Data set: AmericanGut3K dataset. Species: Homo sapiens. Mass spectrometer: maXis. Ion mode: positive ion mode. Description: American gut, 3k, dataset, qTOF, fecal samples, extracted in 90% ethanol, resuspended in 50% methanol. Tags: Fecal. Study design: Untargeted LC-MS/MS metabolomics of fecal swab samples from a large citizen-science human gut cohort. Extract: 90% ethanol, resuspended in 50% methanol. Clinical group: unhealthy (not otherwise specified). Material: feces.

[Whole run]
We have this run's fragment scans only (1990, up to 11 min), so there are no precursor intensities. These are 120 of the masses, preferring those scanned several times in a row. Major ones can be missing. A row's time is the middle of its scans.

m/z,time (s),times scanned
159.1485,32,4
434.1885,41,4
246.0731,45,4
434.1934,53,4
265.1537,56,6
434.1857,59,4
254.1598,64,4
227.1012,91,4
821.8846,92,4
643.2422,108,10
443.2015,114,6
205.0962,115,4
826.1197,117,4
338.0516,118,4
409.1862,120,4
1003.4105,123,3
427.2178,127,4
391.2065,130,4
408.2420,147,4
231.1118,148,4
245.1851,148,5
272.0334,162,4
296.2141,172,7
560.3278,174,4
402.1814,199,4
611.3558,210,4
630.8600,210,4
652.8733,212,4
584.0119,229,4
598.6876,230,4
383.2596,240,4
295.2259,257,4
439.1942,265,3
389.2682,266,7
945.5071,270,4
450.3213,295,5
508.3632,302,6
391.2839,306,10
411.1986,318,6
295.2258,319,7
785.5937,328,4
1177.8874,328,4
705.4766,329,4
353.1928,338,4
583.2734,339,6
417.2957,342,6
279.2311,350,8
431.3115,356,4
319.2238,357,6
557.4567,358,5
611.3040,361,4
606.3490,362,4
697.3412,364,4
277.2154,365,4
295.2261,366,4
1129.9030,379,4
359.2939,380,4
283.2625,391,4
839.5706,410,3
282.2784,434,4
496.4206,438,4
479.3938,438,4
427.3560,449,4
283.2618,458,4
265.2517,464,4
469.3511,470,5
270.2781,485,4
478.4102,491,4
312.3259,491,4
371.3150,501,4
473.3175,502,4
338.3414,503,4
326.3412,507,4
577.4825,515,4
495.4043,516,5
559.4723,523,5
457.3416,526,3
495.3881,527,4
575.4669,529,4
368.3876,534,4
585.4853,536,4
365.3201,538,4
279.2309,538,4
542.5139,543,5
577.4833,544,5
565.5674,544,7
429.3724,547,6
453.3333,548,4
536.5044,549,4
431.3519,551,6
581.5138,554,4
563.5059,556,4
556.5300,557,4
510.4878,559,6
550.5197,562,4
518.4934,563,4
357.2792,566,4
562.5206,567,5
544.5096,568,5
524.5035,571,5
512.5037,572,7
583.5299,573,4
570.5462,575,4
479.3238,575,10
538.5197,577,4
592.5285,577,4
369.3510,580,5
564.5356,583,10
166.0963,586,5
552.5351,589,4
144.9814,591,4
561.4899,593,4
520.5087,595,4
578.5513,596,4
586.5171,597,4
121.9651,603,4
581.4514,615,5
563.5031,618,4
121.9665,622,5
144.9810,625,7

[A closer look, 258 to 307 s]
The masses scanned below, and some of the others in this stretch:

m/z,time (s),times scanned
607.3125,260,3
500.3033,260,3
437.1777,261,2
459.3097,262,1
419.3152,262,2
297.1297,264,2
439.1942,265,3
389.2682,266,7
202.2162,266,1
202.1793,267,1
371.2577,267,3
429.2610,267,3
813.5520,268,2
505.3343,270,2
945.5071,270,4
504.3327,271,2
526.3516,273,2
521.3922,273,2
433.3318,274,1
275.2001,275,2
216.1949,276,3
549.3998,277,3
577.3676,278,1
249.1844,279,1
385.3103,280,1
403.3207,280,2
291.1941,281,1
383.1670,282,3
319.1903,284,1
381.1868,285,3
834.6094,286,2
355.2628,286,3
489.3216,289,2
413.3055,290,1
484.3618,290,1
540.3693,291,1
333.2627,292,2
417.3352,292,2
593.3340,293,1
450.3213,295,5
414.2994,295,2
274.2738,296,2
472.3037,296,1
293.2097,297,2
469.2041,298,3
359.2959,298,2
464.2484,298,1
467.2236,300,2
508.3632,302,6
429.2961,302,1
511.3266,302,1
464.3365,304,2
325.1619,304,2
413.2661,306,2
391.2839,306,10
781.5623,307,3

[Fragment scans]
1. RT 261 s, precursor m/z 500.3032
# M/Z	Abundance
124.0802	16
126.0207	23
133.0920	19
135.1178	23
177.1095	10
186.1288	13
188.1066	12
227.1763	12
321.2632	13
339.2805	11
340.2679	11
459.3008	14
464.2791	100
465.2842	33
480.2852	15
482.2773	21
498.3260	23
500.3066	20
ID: Tentatively Taurodeoxycholic acid, CC(CCC(=O)NCCS(=O)(=O)O)C1CCC2C3CCC4CC(O)CCC4(C)C3CC(O)C12C or a related isomer (C26H45NO6S, [M+H]+). Estimated probability 0.56.
Assigned peaks: m/z 500.3066 C26H46NO6S+ precursor; m/z 464.2791 C26H42NO4S+ (2 H2O lost); m/z 321.2632 C17H37O5+; m/z 227.1763 C17H23+; m/z 188.1066 C12H14NO+; m/z 186.1288 C10H20NS+; m/z 126.0207 C2H8NO3S+
Ranked candidates for C26H45NO6S [M+H]+: Taurodeoxycholic acid, CC(CCC(=O)NCCS(=O)(=O)O)C1CCC2C3CCC4CC(O)CCC4(C)C3CC(O)C12C (0.11); CC(CCC(=O)NCCS(=O)(=O)O)C1CCC2C1C(C)CC1C2C(O)CC2CC(O)CCC21C (0.06); CC(CCC(=O)NCCS(=O)(=O)O)C1CCC2C3C(O)CC4C(O)CCCC4(C)C3CCC12C (0.06); other (0.77)

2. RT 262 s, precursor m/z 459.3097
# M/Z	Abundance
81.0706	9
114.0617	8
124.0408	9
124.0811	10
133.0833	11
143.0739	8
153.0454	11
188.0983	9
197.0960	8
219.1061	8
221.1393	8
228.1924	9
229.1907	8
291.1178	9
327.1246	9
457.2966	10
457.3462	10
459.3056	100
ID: Tentative composition C28H43O5+. A better scan would help confirm this.

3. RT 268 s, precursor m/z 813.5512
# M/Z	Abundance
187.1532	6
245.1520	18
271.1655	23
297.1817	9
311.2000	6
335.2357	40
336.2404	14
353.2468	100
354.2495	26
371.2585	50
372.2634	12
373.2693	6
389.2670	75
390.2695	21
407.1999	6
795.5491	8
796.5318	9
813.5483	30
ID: Composition C48H77O10+; not identified further. Estimated probability 1.00.
Assigned peaks: m/z 813.5483 C48H77O10+ precursor; m/z 407.1999 C29H27O2+; m/z 389.2670 C24H37O4+; m/z 373.2693 C24H37O3+; m/z 371.2585 C24H35O3+; m/z 353.2468 C24H33O2+; m/z 335.2357 C24H31O+; m/z 311.2000 C21H27O2+; m/z 297.1817 C20H25O2+; m/z 271.1655 C18H23O2+; m/z 245.1520 C16H21O2+

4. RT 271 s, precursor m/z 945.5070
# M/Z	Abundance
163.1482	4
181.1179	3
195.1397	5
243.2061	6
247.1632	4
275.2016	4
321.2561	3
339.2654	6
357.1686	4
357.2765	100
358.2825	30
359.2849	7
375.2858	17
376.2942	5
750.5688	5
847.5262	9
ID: Composition C48H81O14S2+; not identified further. Estimated probability 0.99.
Assigned peaks: m/z 375.2858 C24H39O3+; m/z 357.2765 C24H37O2+; m/z 339.2654 C24H35O+; m/z 163.1482 C12H19+
Ranked candidates for C24H40O7S [2M+H]+: Ursodeoxycholic acid 3-sulfate, CC(CCC(=O)O)C1CCC2C3C(O)CC4CC(OS(=O)(=O)O)CCC4(C)C3CCC12C (0.13); CC(CCC(=O)O)C1CCC2C3CCC4CC(OS(=O)(=O)O)CCC4(C)C3CC(O)C12C (0.12); deoxycholic acid 12-sulfate, CC(CCC(=O)O)C1CCC2C3CCC4CC(O)CCC4(C)C3CC(OS(=O)(=O)O)C12C (0.06); Chenodeoxycholic acid sulfate, CC(CCC(=O)O)C1CCC2C3C(OS(=O)(=O)O)CC4CC(O)CCC4(C)C3CCC12C (0.04); other (0.65)

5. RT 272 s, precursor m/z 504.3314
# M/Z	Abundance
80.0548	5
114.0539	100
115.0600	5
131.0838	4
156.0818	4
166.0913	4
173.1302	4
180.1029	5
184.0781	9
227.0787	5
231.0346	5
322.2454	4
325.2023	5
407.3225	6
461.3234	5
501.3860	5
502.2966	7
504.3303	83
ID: Composition C29H46NO6+; not identified further. Estimated probability 0.91.
Assigned peaks: m/z 504.3303 C29H46NO6+ precursor; m/z 461.3234 C28H45O5+ (HNCO lost); m/z 173.1302 C13H17+; m/z 131.0838 C10H11+; m/z 114.0539 C5H8NO2+
Ranked candidates for C29H45NO6 [M+H]+: C#CCC(NC(=O)CCC(C)C1CCC2C3C(O)CC4CC(O)CCC4(C)C3CC(O)C12C)C(=O)O (0.14); other (0.86)

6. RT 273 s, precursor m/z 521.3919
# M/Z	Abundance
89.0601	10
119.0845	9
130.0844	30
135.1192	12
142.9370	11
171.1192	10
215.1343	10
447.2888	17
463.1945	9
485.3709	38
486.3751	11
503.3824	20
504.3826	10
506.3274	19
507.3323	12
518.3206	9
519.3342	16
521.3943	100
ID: Tentative composition C30H53N2O5+.

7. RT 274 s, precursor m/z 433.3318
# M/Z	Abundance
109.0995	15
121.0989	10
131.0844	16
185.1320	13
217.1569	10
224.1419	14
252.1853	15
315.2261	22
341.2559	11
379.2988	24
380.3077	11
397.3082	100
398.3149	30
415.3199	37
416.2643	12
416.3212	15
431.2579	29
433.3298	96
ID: Composition C27H45O4+; not identified further. Estimated probability 0.96.
Assigned peaks: m/z 433.3298 C27H45O4+ precursor; m/z 415.3199 C27H43O3+ (H2O lost); m/z 397.3082 C27H41O2+ (2 H2O lost); m/z 379.2988 C27H39O+ (3 H2O lost); m/z 217.1569 C15H21O+; m/z 185.1320 C14H17+; m/z 131.0844 C10H11+; m/z 109.0995 C8H13+

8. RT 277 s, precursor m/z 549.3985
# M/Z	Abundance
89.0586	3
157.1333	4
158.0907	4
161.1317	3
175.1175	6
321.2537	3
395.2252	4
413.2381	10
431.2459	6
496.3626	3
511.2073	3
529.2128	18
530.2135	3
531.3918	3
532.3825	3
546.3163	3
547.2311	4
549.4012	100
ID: Small ions: 161.1317 C12H17+, 89.0586 C4H9O2+. No formula scored well. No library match.

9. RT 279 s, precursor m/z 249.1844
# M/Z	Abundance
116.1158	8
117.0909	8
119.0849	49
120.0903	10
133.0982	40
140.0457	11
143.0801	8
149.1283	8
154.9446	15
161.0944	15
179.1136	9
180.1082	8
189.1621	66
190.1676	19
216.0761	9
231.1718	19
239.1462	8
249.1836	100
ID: Ion C16H25O2+, likely [M+H]+ of C16H24O2; structure open.

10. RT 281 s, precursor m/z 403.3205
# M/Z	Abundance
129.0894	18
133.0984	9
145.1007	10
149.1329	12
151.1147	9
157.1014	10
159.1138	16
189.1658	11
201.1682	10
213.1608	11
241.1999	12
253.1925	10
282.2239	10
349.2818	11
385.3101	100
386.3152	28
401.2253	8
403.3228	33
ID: Composition C26H43O3+; not identified further. Estimated probability 0.97.
Assigned peaks: m/z 403.3228 C26H43O3+ precursor; m/z 385.3101 C26H41O2+ (H2O lost); m/z 213.1608 C16H21+; m/z 157.1014 C12H13+; m/z 149.1329 C11H17+; m/z 145.1007 C11H13+; m/z 129.0894 C7H13O2+

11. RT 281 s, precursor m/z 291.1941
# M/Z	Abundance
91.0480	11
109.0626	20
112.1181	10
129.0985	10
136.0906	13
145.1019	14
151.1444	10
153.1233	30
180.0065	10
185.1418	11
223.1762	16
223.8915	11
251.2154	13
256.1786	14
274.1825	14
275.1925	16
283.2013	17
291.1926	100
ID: Composition C18H27O3+; not identified further. A better scan would help confirm this. Much of the strong signal is not assigned to this ion.

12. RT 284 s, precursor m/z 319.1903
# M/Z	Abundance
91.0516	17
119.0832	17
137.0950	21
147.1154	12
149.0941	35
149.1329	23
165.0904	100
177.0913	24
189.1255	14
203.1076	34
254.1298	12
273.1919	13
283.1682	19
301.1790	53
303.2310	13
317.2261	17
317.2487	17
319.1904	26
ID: Composition C19H27O4+; not identified further. Estimated probability 0.95.
Assigned peaks: m/z 319.1904 C19H27O4+ precursor; m/z 301.1790 C19H25O3+ (H2O lost); m/z 283.1682 C19H23O2+ (2 H2O lost); m/z 189.1255 C13H17O+; m/z 177.0913 C11H13O2+; m/z 165.0904 C10H13O2+; m/z 149.1329 C11H17+; m/z 149.0941 C10H13O+; m/z 147.1154 C11H15+; m/z 137.0950 C9H13O+

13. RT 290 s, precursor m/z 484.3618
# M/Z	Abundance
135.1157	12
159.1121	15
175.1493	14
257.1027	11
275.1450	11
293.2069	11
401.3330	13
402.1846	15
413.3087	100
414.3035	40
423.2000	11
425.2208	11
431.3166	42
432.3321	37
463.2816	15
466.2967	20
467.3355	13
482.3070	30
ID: Composition C27H50NO6+; not identified further.

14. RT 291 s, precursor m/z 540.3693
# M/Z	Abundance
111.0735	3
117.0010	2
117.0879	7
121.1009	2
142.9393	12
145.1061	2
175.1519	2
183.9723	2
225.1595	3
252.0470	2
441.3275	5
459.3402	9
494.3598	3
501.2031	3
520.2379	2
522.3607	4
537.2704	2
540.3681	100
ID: Losses from the precursor: CH2O2 to 494.3598. Small ions: 121.1009 C9H13+. No formula scored well. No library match.

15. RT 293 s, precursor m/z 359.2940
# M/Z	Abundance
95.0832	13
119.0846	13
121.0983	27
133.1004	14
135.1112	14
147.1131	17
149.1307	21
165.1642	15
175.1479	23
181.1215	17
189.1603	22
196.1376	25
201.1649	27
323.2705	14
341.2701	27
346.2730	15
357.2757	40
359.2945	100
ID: Composition C24H39O2+; not identified further.

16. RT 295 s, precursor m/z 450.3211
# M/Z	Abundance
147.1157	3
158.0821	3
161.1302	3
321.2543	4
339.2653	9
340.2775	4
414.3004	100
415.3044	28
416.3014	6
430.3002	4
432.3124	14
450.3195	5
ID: [M+H]+ of C26H43NO5. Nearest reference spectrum Glycoursodeoxycholic acid, CC(CCC(=O)NCC(=O)O)C1CCC2C3C(O)CC4CC(O)CCC4(C)C3CCC12C; the fit is partial, so an isomer is as likely. Ambiguous: Glycohyodeoxycholic acid (CC(CCC(=O)NCC(=O)O)C1CCC2C3CC(O)C4CC(O)CCC4(C)C3CCC12C) fits too.
Assigned peaks: m/z 450.3195 C26H44NO5+ precursor; m/z 414.3004 C26H40NO3+ (2 H2O lost); m/z 339.2653 C24H35O+; m/z 321.2543 C24H33+

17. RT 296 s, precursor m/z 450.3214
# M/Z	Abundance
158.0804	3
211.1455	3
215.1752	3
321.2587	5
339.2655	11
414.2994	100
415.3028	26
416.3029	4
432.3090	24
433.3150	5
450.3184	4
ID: Putatively Glycoursodeoxycholic acid (C26H43NO5, [M+H]+): CC(CCC(=O)NCC(=O)O)C1CCC2C3C(O)CC4CC(O)CCC4(C)C3CCC12C The isomer Glycohyodeoxycholic acid (CC(CCC(=O)NCC(=O)O)C1CCC2C3CC(O)C4CC(O)CCC4(C)C3CCC12C) fits about as well.
Assigned peaks: m/z 450.3184 C26H44NO5+ precursor; m/z 432.3090 C26H42NO4+ (H2O lost); m/z 414.2994 C26H40NO3+ (2 H2O lost); m/z 339.2655 C24H35O+; m/z 211.1455 C16H19+; m/z 158.0804 C7H12NO3+

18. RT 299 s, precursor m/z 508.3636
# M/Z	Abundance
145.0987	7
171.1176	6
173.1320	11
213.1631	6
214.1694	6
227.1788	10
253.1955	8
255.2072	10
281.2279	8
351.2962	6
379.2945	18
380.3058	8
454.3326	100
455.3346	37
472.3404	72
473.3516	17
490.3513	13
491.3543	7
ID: Ion C29H50NO6+, likely [M+H]+ of C29H49NO6; structure open. Estimated probability 0.96.
Assigned peaks: m/z 490.3513 C29H48NO5+ (H2O lost); m/z 472.3404 C29H46NO4+ (2 H2O lost); m/z 454.3326 C29H44NO3+ (3 H2O lost); m/z 379.2945 C27H39O+; m/z 255.2072 C19H27+; m/z 253.1955 C19H25+; m/z 227.1788 C17H23+; m/z 213.1631 C16H21+; m/z 173.1320 C13H17+

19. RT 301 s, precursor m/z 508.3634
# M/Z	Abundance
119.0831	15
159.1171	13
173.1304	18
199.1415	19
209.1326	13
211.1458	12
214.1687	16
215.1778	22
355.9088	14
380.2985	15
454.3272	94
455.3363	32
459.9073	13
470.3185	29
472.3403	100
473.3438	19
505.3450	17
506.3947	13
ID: Ion C29H50NO6+, likely [M+H]+ of C29H49NO6; structure open. Estimated probability 0.91. Likely class: Steroids and steroid derivatives.
Assigned peaks: m/z 472.3403 C29H46NO4+ (2 H2O lost); m/z 455.3363 C26H47O6+ (C3H3N lost); m/z 454.3272 C29H44NO3+ (3 H2O lost); m/z 380.2985 C19H42NO6+; m/z 215.1778 C16H23+; m/z 211.1458 C16H19+; m/z 209.1326 C16H17+; m/z 173.1304 C13H17+; m/z 159.1171 C12H15+

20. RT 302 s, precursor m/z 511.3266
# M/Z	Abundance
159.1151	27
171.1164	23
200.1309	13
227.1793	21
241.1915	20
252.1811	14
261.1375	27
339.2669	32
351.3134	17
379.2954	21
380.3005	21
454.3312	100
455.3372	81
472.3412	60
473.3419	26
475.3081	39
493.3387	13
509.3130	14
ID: Small ions: 171.1164 C13H15+. No formula scored well. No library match.

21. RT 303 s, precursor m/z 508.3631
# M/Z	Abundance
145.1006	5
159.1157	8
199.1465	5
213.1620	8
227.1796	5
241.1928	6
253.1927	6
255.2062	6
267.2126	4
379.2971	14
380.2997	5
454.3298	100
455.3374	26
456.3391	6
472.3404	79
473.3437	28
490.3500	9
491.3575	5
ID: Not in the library, but it fragments like trihydroxycholestanoic acid (CC(CCCC(C)C1CCC2C3C(O)CC4CC(O)CCC4(C)C3CC(O)C12C)C(=O)O) offset by +57.0215 = +C2H3NO. Likely C29H49NO6, observed as [M+H]+. The formula is firmer than the structure.
Assigned peaks: m/z 472.3404 C29H46NO4+ (2 H2O lost); m/z 454.3298 C29H44NO3+ (3 H2O lost); m/z 379.2971 C27H39O+; m/z 253.1927 C19H25+; m/z 241.1928 C18H25+; m/z 213.1620 C16H21+; m/z 199.1465 C15H19+; m/z 159.1157 C12H15+; m/z 145.1006 C11H13+

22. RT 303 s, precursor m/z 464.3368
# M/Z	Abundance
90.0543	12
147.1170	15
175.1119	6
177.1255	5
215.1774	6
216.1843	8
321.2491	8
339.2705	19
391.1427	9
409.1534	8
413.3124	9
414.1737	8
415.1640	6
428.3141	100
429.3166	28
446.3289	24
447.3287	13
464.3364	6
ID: Ion C27H46NO5+, likely [M+H]+ of C27H45NO5; structure open. Estimated probability 0.96.
Assigned peaks: m/z 464.3364 C27H46NO5+ precursor; m/z 428.3141 C27H42NO3+ (2 H2O lost); m/z 215.1774 C16H23+; m/z 177.1255 C12H17O+; m/z 175.1119 C12H15O+; m/z 147.1170 C11H15+; m/z 90.0543 C3H8NO2+

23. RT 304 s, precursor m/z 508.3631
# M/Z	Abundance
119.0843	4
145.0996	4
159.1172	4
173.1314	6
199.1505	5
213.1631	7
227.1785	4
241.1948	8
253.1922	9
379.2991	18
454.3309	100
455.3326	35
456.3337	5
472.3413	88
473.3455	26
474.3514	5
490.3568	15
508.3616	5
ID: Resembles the [M+H]+ spectrum of trihydroxycholestanoic acid (CC(CCCC(C)C1CCC2C3C(O)CC4CC(O)CCC4(C)C3CC(O)C12C)C(=O)O, m/z 451.3418); the precursor differs by +C2H3NO. Likely C29H49NO6, observed as [M+H]+. The scaffold is a hypothesis.
Assigned peaks: m/z 508.3616 C29H50NO6+ precursor; m/z 472.3413 C29H46NO4+ (2 H2O lost); m/z 454.3309 C29H44NO3+ (3 H2O lost); m/z 379.2991 C27H39O+; m/z 253.1922 C19H25+; m/z 241.1948 C18H25+; m/z 213.1631 C16H21+; m/z 173.1314 C13H17+; m/z 159.1172 C12H15+; m/z 145.0996 C11H13+; m/z 119.0843 C9H11+

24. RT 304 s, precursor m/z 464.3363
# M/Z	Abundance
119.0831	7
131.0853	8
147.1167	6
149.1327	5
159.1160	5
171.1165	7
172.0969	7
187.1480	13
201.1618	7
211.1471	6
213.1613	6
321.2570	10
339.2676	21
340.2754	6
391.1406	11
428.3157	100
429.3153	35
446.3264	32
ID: Likely Ala-DCA, CC(NC(=O)CCC(C)C1CCC2C3CCC4CC(O)CCC4(C)C3CC(O)C12C)C(=O)O or a close isomer (C27H45NO5, [M+H]+). Estimated probability 0.70.
Assigned peaks: m/z 446.3264 C27H44NO4+ (H2O lost); m/z 428.3157 C27H42NO3+ (2 H2O lost); m/z 339.2676 C24H35O+; m/z 321.2570 C24H33+; m/z 213.1613 C16H21+; m/z 211.1471 C16H19+; m/z 201.1618 C15H21+; m/z 187.1480 C14H19+; m/z 172.0969 C8H14NO3+; m/z 171.1165 C13H15+; m/z 159.1160 C12H15+; m/z 149.1327 C11H17+; m/z 147.1167 C11H15+; m/z 131.0853 C10H11+
Ranked candidates for C27H45NO5 [M+H]+: Ala-DCA, CC(NC(=O)CCC(C)C1CCC2C3CCC4CC(O)CCC4(C)C3CC(O)C12C)C(=O)O (0.15); CC(CCC(=O)N(C)CC(=O)O)C1CCC2C3CCC4CC(O)CCC4(C)C3CC(O)C12C (0.10); other (0.75)

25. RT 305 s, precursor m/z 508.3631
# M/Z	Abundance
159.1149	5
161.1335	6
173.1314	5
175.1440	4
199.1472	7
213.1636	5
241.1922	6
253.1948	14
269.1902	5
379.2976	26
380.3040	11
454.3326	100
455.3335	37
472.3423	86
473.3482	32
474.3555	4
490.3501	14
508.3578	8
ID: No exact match. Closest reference: trihydroxycholestanoic acid, CC(CCCC(C)C1CCC2C3C(O)CC4CC(O)CCC4(C)C3CC(O)C12C)C(=O)O ([M+H]+ 451.3418), shifted by +57.0215 (+C2H3NO). Likely C29H49NO6, observed as [M+H]+. Treat the relationship as a lead only.
Assigned peaks: m/z 508.3578 C29H50NO6+ precursor; m/z 472.3423 C29H46NO4+ (2 H2O lost); m/z 454.3326 C29H44NO3+ (3 H2O lost); m/z 379.2976 C27H39O+; m/z 253.1948 C19H25+; m/z 241.1922 C18H25+; m/z 213.1636 C16H21+; m/z 199.1472 C15H19+; m/z 173.1314 C13H17+; m/z 159.1149 C12H15+

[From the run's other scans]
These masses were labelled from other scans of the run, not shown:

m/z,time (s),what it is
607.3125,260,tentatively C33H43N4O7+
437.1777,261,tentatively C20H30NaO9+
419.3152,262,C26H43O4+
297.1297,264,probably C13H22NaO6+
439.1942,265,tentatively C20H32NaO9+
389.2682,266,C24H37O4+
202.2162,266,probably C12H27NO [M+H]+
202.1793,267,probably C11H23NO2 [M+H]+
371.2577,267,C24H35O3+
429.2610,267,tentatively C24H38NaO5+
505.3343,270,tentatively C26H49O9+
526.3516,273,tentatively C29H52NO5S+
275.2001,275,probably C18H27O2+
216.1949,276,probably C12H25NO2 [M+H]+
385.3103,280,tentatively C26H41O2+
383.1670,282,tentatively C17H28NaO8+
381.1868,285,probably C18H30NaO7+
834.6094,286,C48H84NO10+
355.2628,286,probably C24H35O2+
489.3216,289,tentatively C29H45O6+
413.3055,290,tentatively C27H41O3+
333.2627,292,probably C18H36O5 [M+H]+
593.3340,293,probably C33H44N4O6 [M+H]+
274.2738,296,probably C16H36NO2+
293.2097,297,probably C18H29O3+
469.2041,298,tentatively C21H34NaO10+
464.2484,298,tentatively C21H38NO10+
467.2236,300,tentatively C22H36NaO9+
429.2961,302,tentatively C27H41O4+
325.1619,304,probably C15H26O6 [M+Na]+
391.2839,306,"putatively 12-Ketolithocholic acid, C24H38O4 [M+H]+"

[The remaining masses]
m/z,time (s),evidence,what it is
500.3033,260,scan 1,"tentatively Taurodeoxycholic acid or an isomer, C26H45NO6S [M+H]+"
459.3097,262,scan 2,tentatively C28H43O5+
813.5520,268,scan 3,C48H77O10+
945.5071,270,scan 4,C48H81O14S2+
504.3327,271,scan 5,C29H46NO6+
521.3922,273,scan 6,tentatively C30H53N2O5+
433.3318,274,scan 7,C27H45O4+
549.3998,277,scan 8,unknown
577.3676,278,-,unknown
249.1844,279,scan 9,probably C16H24O2 [M+H]+
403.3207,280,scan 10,C26H43O3+
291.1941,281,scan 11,probably C18H27O3+ (the spectrum may be mixed)
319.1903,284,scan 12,C19H27O4+
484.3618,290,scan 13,probably C27H50NO6+
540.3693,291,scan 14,unknown
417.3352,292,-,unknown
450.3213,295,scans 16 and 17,"putatively Glycoursodeoxycholic acid or an isomer, C26H43NO5 [M+H]+"
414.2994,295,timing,probably [M+H-2H2O]+ of the molecule that gives 450.3213 (putatively Glycoursodeoxycholic acid or an isomer)
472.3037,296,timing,probably [M+Na]+ of the molecule that gives 450.3213 (putatively Glycoursodeoxycholic acid or an isomer)
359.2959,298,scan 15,probably C24H39O2+
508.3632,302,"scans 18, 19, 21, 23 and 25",probably C29H49NO6 [M+H]+
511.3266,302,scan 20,unknown
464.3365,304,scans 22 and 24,"likely Ala-DCA or an isomer, C27H45NO5 [M+H]+"
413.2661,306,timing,probably [M+Na]+ of the molecule that gives 391.2839 (putatively 12-Ketolithocholic acid)
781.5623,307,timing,probably [2M+H]+ of the molecule that gives 391.2839 (putatively 12-Ketolithocholic acid)

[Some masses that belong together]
- At 295 s, 3 masses probably come from one molecule, putatively Glycoursodeoxycholic acid or an isomer (C26H43NO5): 450.3213 [M+H]+, 472.3037 [M+Na]+ and 414.2994 [M+H-2H2O]+.
- At 306 s, 3 masses probably come from one molecule, putatively 12-Ketolithocholic acid (C24H38O4): 391.2839 [M+H]+, 413.2661 [M+Na]+ and 781.5623 [2M+H]+.